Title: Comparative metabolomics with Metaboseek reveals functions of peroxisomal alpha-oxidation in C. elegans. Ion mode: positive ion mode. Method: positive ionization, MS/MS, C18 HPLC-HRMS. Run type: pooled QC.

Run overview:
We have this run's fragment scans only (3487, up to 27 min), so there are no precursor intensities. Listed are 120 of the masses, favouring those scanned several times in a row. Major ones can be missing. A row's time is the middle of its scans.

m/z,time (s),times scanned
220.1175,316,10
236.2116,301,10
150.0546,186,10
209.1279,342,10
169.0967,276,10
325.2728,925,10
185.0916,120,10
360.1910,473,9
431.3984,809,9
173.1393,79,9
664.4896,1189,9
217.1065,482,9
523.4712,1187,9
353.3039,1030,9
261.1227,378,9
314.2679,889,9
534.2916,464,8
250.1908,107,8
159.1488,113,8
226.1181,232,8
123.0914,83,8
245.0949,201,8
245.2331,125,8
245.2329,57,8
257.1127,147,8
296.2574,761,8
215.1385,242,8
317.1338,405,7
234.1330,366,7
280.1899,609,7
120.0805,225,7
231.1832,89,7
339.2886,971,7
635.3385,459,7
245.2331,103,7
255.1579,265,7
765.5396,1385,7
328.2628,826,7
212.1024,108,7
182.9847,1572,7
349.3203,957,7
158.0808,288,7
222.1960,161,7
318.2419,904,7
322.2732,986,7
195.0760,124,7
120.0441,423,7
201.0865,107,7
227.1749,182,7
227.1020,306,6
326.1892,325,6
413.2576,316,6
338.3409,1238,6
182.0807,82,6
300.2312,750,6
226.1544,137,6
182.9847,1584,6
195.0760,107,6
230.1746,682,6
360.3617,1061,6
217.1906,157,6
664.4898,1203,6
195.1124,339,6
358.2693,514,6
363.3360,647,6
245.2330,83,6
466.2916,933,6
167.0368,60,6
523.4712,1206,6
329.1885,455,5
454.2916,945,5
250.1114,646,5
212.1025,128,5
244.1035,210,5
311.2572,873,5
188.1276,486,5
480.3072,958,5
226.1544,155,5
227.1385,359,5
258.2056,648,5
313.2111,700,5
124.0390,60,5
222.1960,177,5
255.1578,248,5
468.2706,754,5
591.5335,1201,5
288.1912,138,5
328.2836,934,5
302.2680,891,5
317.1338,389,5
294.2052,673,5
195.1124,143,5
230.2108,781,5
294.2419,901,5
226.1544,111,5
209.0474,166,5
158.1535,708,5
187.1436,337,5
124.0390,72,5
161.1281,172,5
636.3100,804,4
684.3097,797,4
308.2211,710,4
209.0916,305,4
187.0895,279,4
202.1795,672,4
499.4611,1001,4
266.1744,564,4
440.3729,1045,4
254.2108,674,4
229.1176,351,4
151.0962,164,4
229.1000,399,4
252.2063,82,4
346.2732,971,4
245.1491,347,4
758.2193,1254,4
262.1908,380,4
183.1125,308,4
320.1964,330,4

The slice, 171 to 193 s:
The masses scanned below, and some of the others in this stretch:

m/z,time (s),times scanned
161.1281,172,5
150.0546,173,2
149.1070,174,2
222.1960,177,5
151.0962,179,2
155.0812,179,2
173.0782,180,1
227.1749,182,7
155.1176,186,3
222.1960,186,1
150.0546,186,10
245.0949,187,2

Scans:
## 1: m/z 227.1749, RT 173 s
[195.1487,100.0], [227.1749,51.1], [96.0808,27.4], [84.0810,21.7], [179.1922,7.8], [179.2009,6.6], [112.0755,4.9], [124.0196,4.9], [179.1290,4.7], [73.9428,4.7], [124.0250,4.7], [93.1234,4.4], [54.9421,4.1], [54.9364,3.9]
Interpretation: C12H23N2O2+; most likely C12H22N2O2 as [M+H]+. No structure assigned. (p = 0.82).
Structure candidates for C12H22N2O2 [M+H]+, most likely first:
0.07 COC(C)(C)CN1CCC(NC2CC2)C1=O
0.03 3-(2-methoxy-2-methylpropyl)-1,3-diazaspiro[4.4]nonan-4-one, COC(C)(C)CN1CNC2(CCCC2)C1=O
0.90 other
Peak assignments:
m/z 84.0810 C5H10N+
m/z 96.0808 C6H10N+
m/z 112.0755 C6H10NO+
m/z 195.1487 C11H19N2O+
m/z 227.1749 C12H23N2O2+ precursor

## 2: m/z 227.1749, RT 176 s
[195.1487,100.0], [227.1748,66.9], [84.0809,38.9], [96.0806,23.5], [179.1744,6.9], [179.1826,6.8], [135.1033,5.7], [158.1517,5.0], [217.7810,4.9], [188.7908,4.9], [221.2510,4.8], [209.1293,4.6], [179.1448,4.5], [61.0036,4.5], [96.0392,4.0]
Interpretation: C12H23N2O2+; most likely C12H22N2O2 as [M+H]+. No structure assigned. (p = 0.81).
Structure candidates for C12H22N2O2 [M+H]+, most likely first:
0.07 COC(C)(C)CN1CCC(NC2CC2)C1=O
0.03 3-(2-methoxy-2-methylpropyl)-1,3-diazaspiro[4.4]nonan-4-one, COC(C)(C)CN1CNC2(CCCC2)C1=O
0.90 other
Peak assignments:
m/z 84.0809 C5H10N+
m/z 96.0806 C6H10N+
m/z 195.1487 C11H19N2O+
m/z 227.1748 C12H23N2O2+ precursor

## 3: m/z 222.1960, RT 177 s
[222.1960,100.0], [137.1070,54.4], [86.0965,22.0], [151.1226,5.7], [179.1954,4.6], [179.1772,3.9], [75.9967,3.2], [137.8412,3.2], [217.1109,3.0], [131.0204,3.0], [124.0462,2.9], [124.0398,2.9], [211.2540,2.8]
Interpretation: C13H24N3+; most likely C13H23N3 as [M+H]+. No structure assigned. A better scan would help confirm this. (p = 0.75).
Peak assignments:
m/z 86.0965 C5H12N+
m/z 137.1070 C8H13N2+
m/z 151.1226 C9H15N2+
m/z 222.1960 C13H24N3+ precursor

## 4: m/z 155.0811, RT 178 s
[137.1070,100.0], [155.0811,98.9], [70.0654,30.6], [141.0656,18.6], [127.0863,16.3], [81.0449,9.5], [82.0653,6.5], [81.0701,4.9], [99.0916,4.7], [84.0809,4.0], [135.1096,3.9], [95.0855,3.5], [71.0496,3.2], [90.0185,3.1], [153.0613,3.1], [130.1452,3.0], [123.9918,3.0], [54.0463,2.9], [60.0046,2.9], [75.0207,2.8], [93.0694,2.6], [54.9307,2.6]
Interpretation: Ion formula C7H11N2O2+; adduct and structure open.

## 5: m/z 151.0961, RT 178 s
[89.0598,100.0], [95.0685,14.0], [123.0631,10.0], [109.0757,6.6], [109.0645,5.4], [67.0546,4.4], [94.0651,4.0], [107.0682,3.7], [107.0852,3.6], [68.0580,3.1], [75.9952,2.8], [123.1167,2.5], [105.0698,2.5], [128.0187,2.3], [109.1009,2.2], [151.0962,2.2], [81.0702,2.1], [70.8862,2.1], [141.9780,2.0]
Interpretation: C6H15O4+; most likely C6H14O4 as [M+H]+. No structure assigned. (p = 0.96).
Structure candidates for C6H14O4 [M+H]+, most likely first:
0.36 Triethylene glycol, OCCOCCOCCO
0.64 other
Peak assignments:
m/z 67.0546 C5H7+
m/z 89.0598 C4H9O2+
m/z 151.0962 C6H15O4+ precursor

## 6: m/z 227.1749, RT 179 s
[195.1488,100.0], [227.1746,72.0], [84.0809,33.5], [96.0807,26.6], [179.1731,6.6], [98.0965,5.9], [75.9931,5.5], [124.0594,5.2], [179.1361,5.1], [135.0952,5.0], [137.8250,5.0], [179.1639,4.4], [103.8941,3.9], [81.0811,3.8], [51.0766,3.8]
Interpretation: C12H23N2O2+; most likely C12H22N2O2 as [M+H]+. No structure assigned. (p = 0.81).
Structure candidates for C12H22N2O2 [M+H]+, most likely first:
0.07 COC(C)(C)CN1CCC(NC2CC2)C1=O
0.03 3-(2-methoxy-2-methylpropyl)-1,3-diazaspiro[4.4]nonan-4-one, COC(C)(C)CN1CNC2(CCCC2)C1=O
0.90 other
Peak assignments:
m/z 84.0809 C5H10N+
m/z 96.0807 C6H10N+
m/z 98.0965 C6H12N+
m/z 195.1488 C11H19N2O+
m/z 227.1746 C12H23N2O2+ precursor

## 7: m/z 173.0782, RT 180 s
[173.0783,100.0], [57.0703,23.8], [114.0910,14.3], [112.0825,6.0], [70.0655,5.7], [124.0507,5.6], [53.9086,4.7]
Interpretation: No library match. No formula scored well.

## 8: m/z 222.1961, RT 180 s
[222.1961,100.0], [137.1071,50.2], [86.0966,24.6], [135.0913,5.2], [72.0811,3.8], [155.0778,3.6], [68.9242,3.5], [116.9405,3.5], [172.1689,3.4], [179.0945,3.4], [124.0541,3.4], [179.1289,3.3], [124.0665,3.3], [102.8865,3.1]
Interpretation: C13H24N3+; most likely C13H23N3 as [M+H]+. No structure assigned. (p = 0.80).
Peak assignments:
m/z 72.0811 C4H10N+
m/z 86.0966 C5H12N+
m/z 135.0913 C8H11N2+
m/z 137.1071 C8H13N2+
m/z 222.1961 C13H24N3+ precursor

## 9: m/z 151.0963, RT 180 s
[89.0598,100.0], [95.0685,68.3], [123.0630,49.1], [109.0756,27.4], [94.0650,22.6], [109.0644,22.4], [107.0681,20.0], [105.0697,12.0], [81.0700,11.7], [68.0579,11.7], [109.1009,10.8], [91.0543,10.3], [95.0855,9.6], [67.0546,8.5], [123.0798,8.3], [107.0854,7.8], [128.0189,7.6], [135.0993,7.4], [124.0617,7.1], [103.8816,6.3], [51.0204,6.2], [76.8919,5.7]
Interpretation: C6H15O4+; most likely C6H14O4 as [M+H]+. No structure assigned.

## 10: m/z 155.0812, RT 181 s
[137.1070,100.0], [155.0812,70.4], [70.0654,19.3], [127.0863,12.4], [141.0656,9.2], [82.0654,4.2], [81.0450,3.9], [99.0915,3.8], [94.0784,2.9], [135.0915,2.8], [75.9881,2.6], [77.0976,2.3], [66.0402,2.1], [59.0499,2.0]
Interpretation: Best ion formula, uncertain: C7H11N2O2+. The call may need more than this one scan.

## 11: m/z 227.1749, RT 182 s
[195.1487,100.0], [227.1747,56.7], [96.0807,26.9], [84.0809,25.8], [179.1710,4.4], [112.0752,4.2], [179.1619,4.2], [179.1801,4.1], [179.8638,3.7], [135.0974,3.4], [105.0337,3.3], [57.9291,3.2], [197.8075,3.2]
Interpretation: C12H23N2O2+; most likely C12H22N2O2 as [M+H]+. No structure assigned. (p = 0.83).
Structure candidates for C12H22N2O2 [M+H]+, most likely first:
0.07 COC(C)(C)CN1CCC(NC2CC2)C1=O
0.03 3-(2-methoxy-2-methylpropyl)-1,3-diazaspiro[4.4]nonan-4-one, COC(C)(C)CN1CNC2(CCCC2)C1=O
0.90 other
Peak assignments:
m/z 84.0809 C5H10N+
m/z 96.0807 C6H10N+
m/z 112.0752 C6H10NO+
m/z 195.1487 C11H19N2O+
m/z 227.1747 C12H23N2O2+ precursor

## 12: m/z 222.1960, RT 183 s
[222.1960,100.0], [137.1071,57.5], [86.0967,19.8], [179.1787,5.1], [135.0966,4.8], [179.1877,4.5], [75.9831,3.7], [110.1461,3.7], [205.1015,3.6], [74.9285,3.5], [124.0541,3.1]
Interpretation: C13H24N3+; most likely C13H23N3 as [M+H]+. No structure assigned. (p = 0.80).
Peak assignments:
m/z 86.0967 C5H12N+
m/z 137.1071 C8H13N2+
m/z 222.1960 C13H24N3+ precursor

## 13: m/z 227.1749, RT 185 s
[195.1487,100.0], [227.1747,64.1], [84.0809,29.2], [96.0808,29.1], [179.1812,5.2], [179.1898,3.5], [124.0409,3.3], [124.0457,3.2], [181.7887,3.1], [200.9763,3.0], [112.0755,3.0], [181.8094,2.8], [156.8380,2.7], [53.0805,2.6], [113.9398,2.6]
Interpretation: C12H23N2O2+; most likely C12H22N2O2 as [M+H]+. No structure assigned. (p = 0.83).
Structure candidates for C12H22N2O2 [M+H]+, most likely first:
0.07 COC(C)(C)CN1CCC(NC2CC2)C1=O
0.03 3-(2-methoxy-2-methylpropyl)-1,3-diazaspiro[4.4]nonan-4-one, COC(C)(C)CN1CNC2(CCCC2)C1=O
0.90 other
Peak assignments:
m/z 84.0809 C5H10N+
m/z 96.0808 C6H10N+
m/z 195.1487 C11H19N2O+
m/z 227.1747 C12H23N2O2+ precursor

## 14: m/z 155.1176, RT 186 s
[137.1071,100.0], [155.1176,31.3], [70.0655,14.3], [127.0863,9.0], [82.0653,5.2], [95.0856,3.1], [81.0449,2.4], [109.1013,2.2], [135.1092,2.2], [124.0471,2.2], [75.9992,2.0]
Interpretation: Ion formula C8H15N2O+; adduct and structure open. (p = 1.00).
Peak assignments:
m/z 70.0655 C4H8N+
m/z 82.0653 C5H8N+
m/z 127.0863 C6H11N2O+
m/z 137.1071 C8H13N2+
m/z 155.1176 C8H15N2O+ precursor

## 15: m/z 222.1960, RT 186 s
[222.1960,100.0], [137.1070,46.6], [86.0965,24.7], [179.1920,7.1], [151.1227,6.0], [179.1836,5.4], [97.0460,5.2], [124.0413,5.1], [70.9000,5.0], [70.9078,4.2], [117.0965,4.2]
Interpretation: C13H24N3+; most likely C13H23N3 as [M+H]+. No structure assigned. A better scan would help confirm this. (p = 0.75).
Peak assignments:
m/z 86.0965 C5H12N+
m/z 137.1070 C8H13N2+
m/z 151.1227 C9H15N2+
m/z 222.1960 C13H24N3+ precursor

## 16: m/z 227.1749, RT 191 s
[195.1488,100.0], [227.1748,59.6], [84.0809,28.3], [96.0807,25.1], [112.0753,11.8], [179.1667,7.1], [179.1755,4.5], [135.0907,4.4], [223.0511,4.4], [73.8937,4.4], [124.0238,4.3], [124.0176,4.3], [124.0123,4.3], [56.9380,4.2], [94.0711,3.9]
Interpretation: C12H23N2O2+; most likely C12H22N2O2 as [M+H]+. No structure assigned. (p = 0.82).
Structure candidates for C12H22N2O2 [M+H]+, most likely first:
0.07 COC(C)(C)CN1CCC(NC2CC2)C1=O
0.03 3-(2-methoxy-2-methylpropyl)-1,3-diazaspiro[4.4]nonan-4-one, COC(C)(C)CN1CNC2(CCCC2)C1=O
0.90 other
Peak assignments:
m/z 84.0809 C5H10N+
m/z 96.0807 C6H10N+
m/z 112.0753 C6H10NO+
m/z 195.1488 C11H19N2O+
m/z 227.1748 C12H23N2O2+ precursor

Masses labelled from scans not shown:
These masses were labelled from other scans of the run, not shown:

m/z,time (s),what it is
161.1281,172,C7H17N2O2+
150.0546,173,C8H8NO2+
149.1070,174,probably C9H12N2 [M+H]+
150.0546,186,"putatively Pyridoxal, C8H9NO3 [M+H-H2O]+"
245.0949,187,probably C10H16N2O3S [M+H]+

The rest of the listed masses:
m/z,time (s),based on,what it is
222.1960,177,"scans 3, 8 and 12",probably C13H23N3 [M+H]+
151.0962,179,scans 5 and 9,probably C6H14O4 [M+H]+
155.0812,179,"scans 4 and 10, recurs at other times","probably C7H11N2O2+ (perhaps background, or a peak's tail)"
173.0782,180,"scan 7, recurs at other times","not assigned (perhaps background, or a peak's tail)"
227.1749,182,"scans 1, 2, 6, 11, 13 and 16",probably C12H22N2O2 [M+H]+
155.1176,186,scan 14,C8H15N2O+
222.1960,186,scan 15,probably C13H23N3 [M+H]+